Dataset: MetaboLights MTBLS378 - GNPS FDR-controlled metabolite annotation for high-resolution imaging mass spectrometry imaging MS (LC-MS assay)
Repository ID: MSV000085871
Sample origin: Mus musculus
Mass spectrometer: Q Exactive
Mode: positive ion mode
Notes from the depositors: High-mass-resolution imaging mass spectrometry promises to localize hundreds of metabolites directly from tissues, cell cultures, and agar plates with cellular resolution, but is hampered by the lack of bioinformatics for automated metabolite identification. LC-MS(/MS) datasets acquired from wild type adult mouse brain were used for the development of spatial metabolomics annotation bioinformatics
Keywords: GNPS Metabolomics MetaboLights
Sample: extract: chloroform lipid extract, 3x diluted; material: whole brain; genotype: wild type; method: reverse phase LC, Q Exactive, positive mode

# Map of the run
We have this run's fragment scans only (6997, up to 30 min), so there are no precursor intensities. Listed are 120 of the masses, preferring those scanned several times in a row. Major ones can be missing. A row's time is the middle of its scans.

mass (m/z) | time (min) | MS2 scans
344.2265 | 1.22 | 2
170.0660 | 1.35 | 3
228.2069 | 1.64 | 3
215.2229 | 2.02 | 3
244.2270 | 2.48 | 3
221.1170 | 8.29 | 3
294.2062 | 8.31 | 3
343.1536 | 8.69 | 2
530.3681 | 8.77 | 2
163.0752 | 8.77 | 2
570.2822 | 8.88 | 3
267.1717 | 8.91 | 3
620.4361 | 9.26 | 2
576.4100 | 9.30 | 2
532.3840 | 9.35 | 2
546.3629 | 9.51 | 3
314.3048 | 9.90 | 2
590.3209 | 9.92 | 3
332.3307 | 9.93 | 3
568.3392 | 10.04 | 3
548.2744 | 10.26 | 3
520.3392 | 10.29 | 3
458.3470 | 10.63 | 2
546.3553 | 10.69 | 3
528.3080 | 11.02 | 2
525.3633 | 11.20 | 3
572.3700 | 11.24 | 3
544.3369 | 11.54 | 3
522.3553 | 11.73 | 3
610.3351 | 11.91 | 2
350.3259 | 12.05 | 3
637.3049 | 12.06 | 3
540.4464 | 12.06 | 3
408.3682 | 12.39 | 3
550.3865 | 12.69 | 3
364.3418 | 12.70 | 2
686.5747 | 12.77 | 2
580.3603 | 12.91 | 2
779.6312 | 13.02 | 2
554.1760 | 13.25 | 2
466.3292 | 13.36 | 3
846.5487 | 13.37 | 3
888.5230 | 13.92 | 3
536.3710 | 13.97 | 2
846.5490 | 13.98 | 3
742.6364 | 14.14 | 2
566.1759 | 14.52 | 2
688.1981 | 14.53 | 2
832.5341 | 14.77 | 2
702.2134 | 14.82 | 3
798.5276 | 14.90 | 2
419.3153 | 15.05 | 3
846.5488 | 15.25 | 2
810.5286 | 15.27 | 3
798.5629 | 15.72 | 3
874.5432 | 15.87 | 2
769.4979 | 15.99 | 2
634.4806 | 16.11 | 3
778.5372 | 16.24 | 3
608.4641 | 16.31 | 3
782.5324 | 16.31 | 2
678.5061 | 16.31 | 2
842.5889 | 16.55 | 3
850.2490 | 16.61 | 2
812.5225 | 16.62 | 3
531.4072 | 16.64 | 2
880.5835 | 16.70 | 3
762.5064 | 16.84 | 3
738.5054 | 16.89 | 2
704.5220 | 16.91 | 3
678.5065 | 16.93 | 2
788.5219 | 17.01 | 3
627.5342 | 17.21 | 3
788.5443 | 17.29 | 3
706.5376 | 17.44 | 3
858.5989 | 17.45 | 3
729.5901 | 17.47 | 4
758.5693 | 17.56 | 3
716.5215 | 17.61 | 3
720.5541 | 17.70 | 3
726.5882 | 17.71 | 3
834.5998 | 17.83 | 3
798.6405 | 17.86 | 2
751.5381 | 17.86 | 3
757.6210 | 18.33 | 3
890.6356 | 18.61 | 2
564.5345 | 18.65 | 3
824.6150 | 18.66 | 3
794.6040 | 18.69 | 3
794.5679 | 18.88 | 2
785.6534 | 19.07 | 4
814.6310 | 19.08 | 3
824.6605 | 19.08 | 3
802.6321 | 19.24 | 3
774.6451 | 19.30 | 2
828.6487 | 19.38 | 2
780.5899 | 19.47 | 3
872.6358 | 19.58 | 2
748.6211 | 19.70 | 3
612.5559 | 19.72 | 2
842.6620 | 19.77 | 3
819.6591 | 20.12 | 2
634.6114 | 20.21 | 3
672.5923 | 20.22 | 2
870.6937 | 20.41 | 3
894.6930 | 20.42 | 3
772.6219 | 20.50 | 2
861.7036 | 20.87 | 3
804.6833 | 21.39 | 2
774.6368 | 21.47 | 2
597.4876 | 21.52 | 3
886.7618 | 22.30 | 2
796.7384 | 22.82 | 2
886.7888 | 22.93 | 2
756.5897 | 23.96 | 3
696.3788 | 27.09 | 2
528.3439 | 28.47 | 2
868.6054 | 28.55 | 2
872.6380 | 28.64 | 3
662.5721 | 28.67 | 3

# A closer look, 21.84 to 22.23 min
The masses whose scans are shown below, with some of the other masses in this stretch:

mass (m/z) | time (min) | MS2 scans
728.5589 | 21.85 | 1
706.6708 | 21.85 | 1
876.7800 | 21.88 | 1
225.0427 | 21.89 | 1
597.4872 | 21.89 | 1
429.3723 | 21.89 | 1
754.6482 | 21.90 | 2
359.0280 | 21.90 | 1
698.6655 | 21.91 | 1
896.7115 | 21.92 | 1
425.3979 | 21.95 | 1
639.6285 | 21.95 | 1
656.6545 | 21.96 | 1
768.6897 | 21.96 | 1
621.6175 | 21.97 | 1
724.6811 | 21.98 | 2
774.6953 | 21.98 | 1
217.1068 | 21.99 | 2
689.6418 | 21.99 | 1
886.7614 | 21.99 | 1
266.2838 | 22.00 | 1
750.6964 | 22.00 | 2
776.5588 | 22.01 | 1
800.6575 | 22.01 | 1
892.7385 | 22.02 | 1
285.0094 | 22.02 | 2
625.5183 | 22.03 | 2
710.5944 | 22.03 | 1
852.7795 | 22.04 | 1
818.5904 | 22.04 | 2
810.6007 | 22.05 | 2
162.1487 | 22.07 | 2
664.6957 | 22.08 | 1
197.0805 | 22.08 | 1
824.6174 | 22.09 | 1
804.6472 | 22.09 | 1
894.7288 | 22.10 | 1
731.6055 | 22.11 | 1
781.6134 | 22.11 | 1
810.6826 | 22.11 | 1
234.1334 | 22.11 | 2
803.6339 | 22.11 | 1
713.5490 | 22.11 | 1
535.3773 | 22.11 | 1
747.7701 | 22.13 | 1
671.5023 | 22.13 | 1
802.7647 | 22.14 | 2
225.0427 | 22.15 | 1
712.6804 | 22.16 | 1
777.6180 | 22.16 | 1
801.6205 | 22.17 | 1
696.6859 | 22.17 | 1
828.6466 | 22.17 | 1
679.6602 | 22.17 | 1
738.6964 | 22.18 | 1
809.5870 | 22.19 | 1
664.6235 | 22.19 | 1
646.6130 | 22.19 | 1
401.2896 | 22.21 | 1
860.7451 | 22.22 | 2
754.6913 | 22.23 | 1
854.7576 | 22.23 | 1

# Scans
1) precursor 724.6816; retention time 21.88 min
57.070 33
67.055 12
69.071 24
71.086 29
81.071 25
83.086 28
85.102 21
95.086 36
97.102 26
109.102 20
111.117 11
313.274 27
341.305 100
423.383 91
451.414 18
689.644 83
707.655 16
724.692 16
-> diacylglycerol; DG 18:0_24:1; C45H86O5; [M+NH4]+. Double-bond positions are not determined.
Peak formulas, by exact mass: 724.692 C45H90NO5+ (precursor) | 707.655 C45H87O5+ (loss of NH3) | 689.644 C45H85O4+ (loss of H2O + NH3) | 423.383 C27H51O3+ | 341.305 C21H41O3+ | 111.117 C8H15+ | 109.102 C8H13+ | 97.102 C7H13+ | 95.086 C7H11+ | 85.102 C6H13+ | 83.086 C6H11+ | 81.071 C6H9+ | 71.086 C5H11+ | 69.071 C5H9+ | 67.055 C5H7+ | 57.070 C4H9+

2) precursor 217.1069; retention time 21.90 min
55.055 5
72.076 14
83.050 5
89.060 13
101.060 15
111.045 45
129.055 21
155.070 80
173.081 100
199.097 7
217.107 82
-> [M+H]+ of C10H16O5; best candidate, uncertain: Lactone G (AA-DEG), O=C1CCCCC(=O)OCCOCCO1.
Candidates for C10H16O5 [M+H]+, with the chance of each: Lactone G (AA-DEG), O=C1CCCCC(=O)OCCOCCO1 0.61 | none of these 0.39
Peak formulas, by exact mass: 217.107 C10H17O5+ (precursor) | 199.097 C10H15O4+ (loss of H2O) | 173.081 C8H13O4+ (loss of C2H4O) | 155.070 C8H11O3+ (loss of C2H6O2) | 129.055 C6H9O3+ (loss of C4H8O2) | 111.045 C6H7O2+ | 101.060 C5H9O2+ | 89.060 C4H9O2+ | 83.050 C5H7O+ | 55.055 C4H7+

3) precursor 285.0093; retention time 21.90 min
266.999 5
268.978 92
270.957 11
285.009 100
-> Reads as inorganic or metal-containing ion.

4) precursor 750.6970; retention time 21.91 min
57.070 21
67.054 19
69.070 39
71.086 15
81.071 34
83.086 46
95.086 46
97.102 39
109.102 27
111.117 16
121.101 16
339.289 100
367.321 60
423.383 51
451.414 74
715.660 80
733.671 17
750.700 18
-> Level 3: DG 44:2 | C47H88O5 | [M+NH4]+.
Peak formulas, by exact mass: 750.700 C47H92NO5+ (precursor) | 733.671 C47H89O5+ (loss of NH3) | 715.660 C47H87O4+ (loss of H2O + NH3) | 451.414 C29H55O3+ | 423.383 C27H51O3+ | 367.321 C23H43O3+ | 339.289 C21H39O3+ | 121.101 C9H13+ | 111.117 C8H15+ | 109.102 C8H13+ | 97.102 C7H13+ | 95.086 C7H11+ | 83.086 C6H11+ | 81.071 C6H9+ | 71.086 C5H11+ | 69.070 C5H9+ | 67.054 C5H7+ | 57.070 C4H9+

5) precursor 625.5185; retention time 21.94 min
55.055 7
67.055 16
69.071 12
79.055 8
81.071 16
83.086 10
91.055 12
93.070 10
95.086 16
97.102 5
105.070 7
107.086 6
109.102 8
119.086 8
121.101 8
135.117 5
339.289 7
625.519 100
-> Likely formula C41H70O5 ([M+H-H2O]+, ion C41H69O4+). Likely class: Glycerolipids.
Peak formulas, by exact mass: 625.519 C41H69O4+ (precursor) | 339.289 C21H39O3+ | 135.117 C10H15+ | 121.101 C9H13+ | 119.086 C9H11+ | 109.102 C8H13+ | 107.086 C8H11+ | 105.070 C8H9+ | 97.102 C7H13+ | 95.086 C7H11+ | 93.070 C7H9+ | 91.055 C7H7+ | 83.086 C6H11+ | 81.071 C6H9+ | 79.055 C6H7+ | 69.071 C5H9+ | 67.055 C5H7+ | 55.055 C4H7+

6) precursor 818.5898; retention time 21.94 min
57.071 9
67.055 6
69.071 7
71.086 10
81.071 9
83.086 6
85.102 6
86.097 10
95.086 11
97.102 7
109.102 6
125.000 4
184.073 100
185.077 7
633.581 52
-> [M+H]+ of PS 38:1, C44H84NO10P (rule-based lipid annotation).
Peak formulas, by exact mass: 109.102 C8H13+ | 97.102 C7H13+ | 95.086 C7H11+ | 85.102 C6H13+ | 83.086 C6H11+ | 81.071 C6H9+ | 71.086 C5H11+ | 69.071 C5H9+ | 67.055 C5H7+ | 57.071 C4H9+

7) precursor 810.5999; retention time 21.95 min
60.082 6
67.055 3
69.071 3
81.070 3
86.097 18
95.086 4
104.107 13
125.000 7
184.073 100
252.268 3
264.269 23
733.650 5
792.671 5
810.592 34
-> PC 38:4, C46H84NO8P, [M+H]+; phosphatidylcholine by its class-specific fragments.
Peak formulas, by exact mass: 264.269 C18H34N+ | 125.000 C2H6O4P+ | 104.107 C5H14NO+ | 86.097 C5H12N+ | 60.082 C3H10N+

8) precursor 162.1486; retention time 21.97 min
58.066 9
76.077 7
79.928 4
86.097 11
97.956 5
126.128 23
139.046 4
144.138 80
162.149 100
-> Composition C8H20NO2+; not identified further.
Peak formulas, by exact mass: 162.149 C8H20NO2+ (precursor) | 144.138 C8H18NO+ (loss of H2O) | 126.128 C8H16N+ (loss of 2 H2O) | 86.097 C5H12N+ (loss of C3H8O2) | 76.077 C3H10NO+ (loss of C5H10O) | 58.066 C3H8N+

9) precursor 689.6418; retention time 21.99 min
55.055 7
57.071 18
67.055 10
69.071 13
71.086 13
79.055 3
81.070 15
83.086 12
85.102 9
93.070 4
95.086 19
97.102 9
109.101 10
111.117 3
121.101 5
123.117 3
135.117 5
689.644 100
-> Elutes with scan 1, and together they fit one molecule, C45H86O5, as [M+NH4]+ there and [M+H-H2O]+ here. So this ion is probably C45H85O4+.
Peak formulas, by exact mass: 689.644 C45H85O4+ (precursor) | 135.117 C10H15+ | 123.117 C9H15+ | 121.101 C9H13+ | 111.117 C8H15+ | 109.101 C8H13+ | 97.102 C7H13+ | 95.086 C7H11+ | 93.070 C7H9+ | 85.102 C6H13+ | 83.086 C6H11+ | 81.070 C6H9+ | 79.055 C6H7+ | 71.086 C5H11+ | 69.071 C5H9+ | 67.055 C5H7+ | 57.071 C4H9+ | 55.055 C4H7+

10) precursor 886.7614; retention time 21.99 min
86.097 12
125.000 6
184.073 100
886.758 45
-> Likely formula C52H104NO7P ([M+H]+, ion C52H105NO7P+). Likely class: Glycerophospholipids.
Peak formulas, by exact mass: 886.758 C52H105NO7P+ (precursor) | 125.000 C2H6O4P+ | 86.097 C5H12N+

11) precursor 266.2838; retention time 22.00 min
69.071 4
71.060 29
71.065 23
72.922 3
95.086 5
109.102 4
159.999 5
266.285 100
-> Best ion formula, uncertain: C18H36N+.

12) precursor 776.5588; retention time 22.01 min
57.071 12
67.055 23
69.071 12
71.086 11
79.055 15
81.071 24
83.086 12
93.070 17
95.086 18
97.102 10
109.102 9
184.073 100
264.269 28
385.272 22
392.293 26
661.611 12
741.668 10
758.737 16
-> Best ion formula, uncertain: C45H79NO7P+. Likely class: Glycerophospholipids.
Peak formulas, by exact mass: 392.293 C20H43NO4P+ | 385.272 C18H42O6P+ | 264.269 C18H34N+ | 109.102 C8H13+ | 97.102 C7H13+ | 95.086 C7H11+ | 93.070 C7H9+ | 83.086 C6H11+ | 81.071 C6H9+ | 79.055 C6H7+ | 71.086 C5H11+ | 69.071 C5H9+ | 67.055 C5H7+ | 57.071 C4H9+

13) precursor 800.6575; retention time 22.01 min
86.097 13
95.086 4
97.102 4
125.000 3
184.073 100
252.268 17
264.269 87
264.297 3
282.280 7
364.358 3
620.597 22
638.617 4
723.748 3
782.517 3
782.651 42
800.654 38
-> Losses from the precursor: H2O to 782.651, C6H12O6 to 620.597. By mass alone: 86.097 C5H12N+. No formula scored well. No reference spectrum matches.

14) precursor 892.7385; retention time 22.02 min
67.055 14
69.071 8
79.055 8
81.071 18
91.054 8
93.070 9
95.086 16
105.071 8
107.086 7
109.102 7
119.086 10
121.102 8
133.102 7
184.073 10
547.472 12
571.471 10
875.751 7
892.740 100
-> triacylglycerol; TG 54:8; C57H94O6; [M+NH4]+. Only the total of carbons and double bonds is known.
Peak formulas, by exact mass: 892.740 C57H98NO6+ (precursor) | 547.472 C35H63O4+ | 133.102 C10H13+ | 121.102 C9H13+ | 119.086 C9H11+ | 109.102 C8H13+ | 107.086 C8H11+ | 105.071 C8H9+ | 95.086 C7H11+ | 93.070 C7H9+ | 91.054 C7H7+ | 81.071 C6H9+ | 79.055 C6H7+ | 69.071 C5H9+ | 67.055 C5H7+

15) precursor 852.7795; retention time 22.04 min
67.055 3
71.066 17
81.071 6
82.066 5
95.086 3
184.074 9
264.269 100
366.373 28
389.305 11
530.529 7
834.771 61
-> Losses from the precursor: H2O to 834.771. By mass alone: 81.071 C6H9+. No formula scored well. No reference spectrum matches.

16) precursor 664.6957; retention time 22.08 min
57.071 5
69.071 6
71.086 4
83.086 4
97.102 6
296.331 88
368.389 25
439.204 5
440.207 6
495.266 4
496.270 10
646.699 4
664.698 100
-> Best ion formula, uncertain: C44H90NO2+.
Peak formulas, by exact mass: 664.698 C44H90NO2+ (precursor) | 368.389 C24H50NO+ | 296.331 C20H42N+ | 97.102 C7H13+ | 83.086 C6H11+ | 71.086 C5H11+ | 69.071 C5H9+ | 57.071 C4H9+

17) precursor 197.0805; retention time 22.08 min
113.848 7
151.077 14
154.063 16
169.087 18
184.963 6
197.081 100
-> Composition C10H13O4+; not identified further. May be an in-source fragment.
Peak formulas, by exact mass: 197.081 C10H13O4+ (precursor) | 169.087 C9H13O3+ (loss of CO) | 154.063 C8H10O3+• | 151.077 C9H11O2+ (loss of CH2O2)

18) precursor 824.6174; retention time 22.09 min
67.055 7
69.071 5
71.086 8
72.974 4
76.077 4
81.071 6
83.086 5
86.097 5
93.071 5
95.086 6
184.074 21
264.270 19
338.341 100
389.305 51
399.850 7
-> Composition C47H87NO8P+; not identified further.

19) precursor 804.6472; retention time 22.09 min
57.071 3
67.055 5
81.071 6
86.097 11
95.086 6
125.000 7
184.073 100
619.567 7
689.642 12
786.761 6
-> Fragments are those of a phosphatidylcholine. Mass fits PC 37:0, C45H90NO8P, as [M+H]+.
Peak formulas, by exact mass: 619.567 C40H75O4+ | 125.000 C2H6O4P+ | 95.086 C7H11+ | 86.097 C5H12N+ | 81.071 C6H9+ | 67.055 C5H7+

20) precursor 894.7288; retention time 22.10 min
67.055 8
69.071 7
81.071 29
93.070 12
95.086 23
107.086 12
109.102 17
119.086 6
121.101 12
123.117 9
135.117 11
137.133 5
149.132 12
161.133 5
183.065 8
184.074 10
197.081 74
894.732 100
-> By mass alone: 161.133 C12H17+, 149.132 C11H17+, 137.133 C10H17+, 135.117 C10H15+, 123.117 C9H15+, 121.101 C9H13+, 119.086 C9H11+, 109.102 C8H13+, 107.086 C8H11+, 95.086 C7H11+, 93.070 C7H9+, 81.071 C6H9+, 69.071 C5H9+, 67.055 C5H7+. No formula scored well. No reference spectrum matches.

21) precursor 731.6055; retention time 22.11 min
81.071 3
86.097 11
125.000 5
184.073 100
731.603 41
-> Lipid: SM 36:1;O2 (C41H83N2O6P, [M+H]+).
Peak formulas, by exact mass: 731.603 C41H84N2O6P+ (precursor) | 125.000 C2H6O4P+ | 86.097 C5H12N+

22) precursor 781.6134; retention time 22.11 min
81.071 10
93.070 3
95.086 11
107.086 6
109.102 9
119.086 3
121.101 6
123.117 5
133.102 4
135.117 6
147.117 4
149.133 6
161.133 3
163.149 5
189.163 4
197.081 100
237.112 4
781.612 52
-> By mass alone: 149.133 C11H17+, 135.117 C10H15+, 121.101 C9H13+, 109.102 C8H13+, 107.086 C8H11+, 95.086 C7H11+, 81.071 C6H9+. No formula scored well. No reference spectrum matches.

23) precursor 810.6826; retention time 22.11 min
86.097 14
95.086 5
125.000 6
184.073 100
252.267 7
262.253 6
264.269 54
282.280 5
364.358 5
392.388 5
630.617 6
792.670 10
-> Level 3: HexCer 18:1;O2/24:1 | C48H91NO8 | [M+H]+. Double-bond positions are not determined.
Peak formulas, by exact mass: 364.358 C24H46NO+ | 282.280 C18H36NO+ | 264.269 C18H34N+ | 262.253 C18H32N+ | 95.086 C7H11+

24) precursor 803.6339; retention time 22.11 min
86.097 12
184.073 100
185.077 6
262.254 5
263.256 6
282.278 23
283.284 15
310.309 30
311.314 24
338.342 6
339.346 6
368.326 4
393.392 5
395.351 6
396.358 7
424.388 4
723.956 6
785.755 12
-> Best ion formula, uncertain: C45H89NO8P+. What was isolated is the M+1 isotope of that ion.

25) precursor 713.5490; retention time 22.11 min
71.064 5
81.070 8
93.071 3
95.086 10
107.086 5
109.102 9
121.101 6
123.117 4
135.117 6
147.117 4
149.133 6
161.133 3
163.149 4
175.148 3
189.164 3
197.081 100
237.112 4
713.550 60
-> Best ion formula, uncertain: C48H73O4+.
Peak formulas, by exact mass: 713.550 C48H73O4+ (precursor) | 197.081 C10H13O4+ | 149.133 C11H17+ | 135.117 C10H15+ | 123.117 C9H15+ | 121.101 C9H13+ | 109.102 C8H13+ | 107.086 C8H11+ | 95.086 C7H11+ | 81.070 C6H9+

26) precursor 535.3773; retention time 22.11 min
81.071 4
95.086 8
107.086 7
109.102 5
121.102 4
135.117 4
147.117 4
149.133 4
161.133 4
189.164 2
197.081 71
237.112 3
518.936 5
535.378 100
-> Best ion formula, uncertain: C35H51O4+.
Peak formulas, by exact mass: 535.378 C35H51O4+ (precursor) | 197.081 C10H13O4+ | 161.133 C12H17+ | 149.133 C11H17+ | 147.117 C11H15+ | 135.117 C10H15+ | 121.102 C9H13+ | 109.102 C8H13+ | 107.086 C8H11+ | 95.086 C7H11+ | 81.071 C6H9+

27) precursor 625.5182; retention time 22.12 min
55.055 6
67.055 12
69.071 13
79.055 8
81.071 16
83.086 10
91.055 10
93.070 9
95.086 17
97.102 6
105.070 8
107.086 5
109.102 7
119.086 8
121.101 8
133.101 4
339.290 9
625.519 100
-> Likely formula C41H70O5 ([M+H-H2O]+, ion C41H69O4+). Likely class: Glycerolipids.
Peak formulas, by exact mass: 625.519 C41H69O4+ (precursor) | 339.290 C21H39O3+ | 133.101 C10H13+ | 121.101 C9H13+ | 119.086 C9H11+ | 109.102 C8H13+ | 107.086 C8H11+ | 105.070 C8H9+ | 97.102 C7H13+ | 95.086 C7H11+ | 93.070 C7H9+ | 91.055 C7H7+ | 83.086 C6H11+ | 81.071 C6H9+ | 79.055 C6H7+ | 69.071 C5H9+ | 67.055 C5H7+ | 55.055 C4H7+

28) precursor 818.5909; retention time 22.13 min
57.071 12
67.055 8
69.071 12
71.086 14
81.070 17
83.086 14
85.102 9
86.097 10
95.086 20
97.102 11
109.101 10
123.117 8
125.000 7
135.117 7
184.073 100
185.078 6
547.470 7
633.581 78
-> Lipid: PS 38:1 (C44H84NO10P, [M+H]+).
Peak formulas, by exact mass: 135.117 C10H15+ | 123.117 C9H15+ | 109.101 C8H13+ | 97.102 C7H13+ | 95.086 C7H11+ | 85.102 C6H13+ | 83.086 C6H11+ | 81.070 C6H9+ | 71.086 C5H11+ | 69.071 C5H9+ | 67.055 C5H7+ | 57.071 C4H9+

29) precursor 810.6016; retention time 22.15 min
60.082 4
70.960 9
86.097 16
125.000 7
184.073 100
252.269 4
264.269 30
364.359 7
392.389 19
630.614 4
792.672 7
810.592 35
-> Fragments are those of a phosphatidylcholine. Mass fits PC 38:4, C46H84NO8P, as [M+H]+. Only the total of carbons and double bonds is known.
Peak formulas, by exact mass: 392.389 C26H50NO+ | 364.359 C24H46NO+ | 264.269 C18H34N+ | 125.000 C2H6O4P+ | 86.097 C5H12N+

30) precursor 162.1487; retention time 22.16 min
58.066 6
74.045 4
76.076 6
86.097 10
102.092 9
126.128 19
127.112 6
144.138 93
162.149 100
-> Composition C8H20NO2+; not identified further.
Peak formulas, by exact mass: 162.149 C8H20NO2+ (precursor) | 144.138 C8H18NO+ (loss of H2O) | 127.112 C8H15O+ (loss of H2O + NH3) | 126.128 C8H16N+ (loss of 2 H2O) | 102.092 C5H12NO+ (loss of C3H8O) | 86.097 C5H12N+ (loss of C3H8O2) | 76.076 C3H10NO+ (loss of C5H10O) | 58.066 C3H8N+

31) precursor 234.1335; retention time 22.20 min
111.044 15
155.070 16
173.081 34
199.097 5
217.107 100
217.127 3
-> Composition C10H20NO5+; not identified further.
Peak formulas, by exact mass: 217.107 C10H17O5+ (loss of NH3) | 199.097 C10H15O4+ (loss of H2O + NH3) | 173.081 C8H13O4+ (loss of C2H7NO) | 155.070 C8H11O3+ | 111.044 C6H7O2+

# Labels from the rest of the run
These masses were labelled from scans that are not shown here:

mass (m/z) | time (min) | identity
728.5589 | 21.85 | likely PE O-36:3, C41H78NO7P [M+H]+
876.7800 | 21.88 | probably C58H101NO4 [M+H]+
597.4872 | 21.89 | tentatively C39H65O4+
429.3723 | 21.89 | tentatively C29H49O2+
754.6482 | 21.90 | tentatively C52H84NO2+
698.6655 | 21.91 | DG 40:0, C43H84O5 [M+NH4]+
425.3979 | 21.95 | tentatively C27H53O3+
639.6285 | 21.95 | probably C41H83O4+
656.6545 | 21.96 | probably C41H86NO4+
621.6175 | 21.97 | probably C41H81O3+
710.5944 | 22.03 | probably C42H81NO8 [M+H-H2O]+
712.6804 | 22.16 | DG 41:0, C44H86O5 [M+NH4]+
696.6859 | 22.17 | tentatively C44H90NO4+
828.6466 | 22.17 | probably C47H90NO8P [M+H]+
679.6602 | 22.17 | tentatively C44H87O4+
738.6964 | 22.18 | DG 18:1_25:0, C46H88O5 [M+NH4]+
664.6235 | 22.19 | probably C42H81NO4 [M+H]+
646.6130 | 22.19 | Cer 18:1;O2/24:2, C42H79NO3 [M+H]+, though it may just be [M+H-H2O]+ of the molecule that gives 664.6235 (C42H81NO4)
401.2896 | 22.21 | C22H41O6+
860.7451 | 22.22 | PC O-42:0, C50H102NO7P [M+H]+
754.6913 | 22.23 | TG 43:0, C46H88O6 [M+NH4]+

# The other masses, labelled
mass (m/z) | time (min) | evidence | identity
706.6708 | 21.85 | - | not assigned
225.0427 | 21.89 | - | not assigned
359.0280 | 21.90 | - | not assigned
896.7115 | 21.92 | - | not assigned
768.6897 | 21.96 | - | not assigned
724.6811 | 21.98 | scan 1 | DG 18:0_24:1, C45H86O5 [M+NH4]+
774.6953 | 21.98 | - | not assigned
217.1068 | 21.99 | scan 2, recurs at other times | tentatively Lactone G (AA-DEG), C10H16O5 [M+H]+, usually a lab contaminant (perhaps background, or a peak's tail)
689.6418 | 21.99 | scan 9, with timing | probably [M+H-H2O]+ of the molecule that gives 724.6811 (DG 18:0_24:1)
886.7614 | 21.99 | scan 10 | probably C52H104NO7P [M+H]+
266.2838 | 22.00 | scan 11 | tentatively C18H36N+
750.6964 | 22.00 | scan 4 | DG 44:2, C47H88O5 [M+NH4]+
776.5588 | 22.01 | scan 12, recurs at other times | tentatively C45H79NO7P+ (perhaps background, or a peak's tail)
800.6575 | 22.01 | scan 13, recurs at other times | not assigned (perhaps background, or a peak's tail)
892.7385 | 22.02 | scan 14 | TG 54:8, C57H94O6 [M+NH4]+
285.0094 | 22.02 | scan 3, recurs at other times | probably an inorganic or metal-containing ion (perhaps background, or a peak's tail)
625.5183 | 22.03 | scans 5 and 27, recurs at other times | probably C41H70O5 [M+H-H2O]+ (perhaps background, or a peak's tail)
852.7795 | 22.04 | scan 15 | not assigned
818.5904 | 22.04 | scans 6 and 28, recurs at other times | PS 38:1, C44H84NO10P [M+H]+ (perhaps background, or a peak's tail)
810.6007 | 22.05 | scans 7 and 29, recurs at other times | PC 38:4, C46H84NO8P [M+H]+ (perhaps background, or a peak's tail)
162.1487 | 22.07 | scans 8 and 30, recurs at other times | C8H20NO2+ (perhaps background, or a peak's tail)
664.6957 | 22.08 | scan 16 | tentatively C44H90NO2+
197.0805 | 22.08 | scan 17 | C10H13O4+
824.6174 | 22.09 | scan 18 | probably C47H87NO8P+
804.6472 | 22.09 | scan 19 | PC 37:0, C45H90NO8P [M+H]+
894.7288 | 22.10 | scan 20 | not assigned
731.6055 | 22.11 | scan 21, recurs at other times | SM 36:1;O2, C41H83N2O6P [M+H]+ (perhaps background, or a peak's tail)
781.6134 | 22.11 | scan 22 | not assigned
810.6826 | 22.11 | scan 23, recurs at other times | HexCer 18:1;O2/24:1, C48H91NO8 [M+H]+ (perhaps background, or a peak's tail)
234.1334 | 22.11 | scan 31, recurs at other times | C10H20NO5+ (perhaps background, or a peak's tail)
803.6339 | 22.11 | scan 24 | perhaps an isotope peak of C45H89NO8P+
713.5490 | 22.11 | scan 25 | tentatively C48H73O4+
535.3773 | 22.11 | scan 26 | tentatively C35H51O4+
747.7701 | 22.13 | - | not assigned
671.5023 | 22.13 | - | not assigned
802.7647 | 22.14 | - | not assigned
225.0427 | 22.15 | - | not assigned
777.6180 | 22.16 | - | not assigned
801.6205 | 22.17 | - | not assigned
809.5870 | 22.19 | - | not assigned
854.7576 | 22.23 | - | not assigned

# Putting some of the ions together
- At 21.98 min, 2 masses probably come from one molecule, DG 18:0_24:1 (C45H86O5): 724.6811 [M+NH4]+ and 689.6418 [M+H-H2O]+.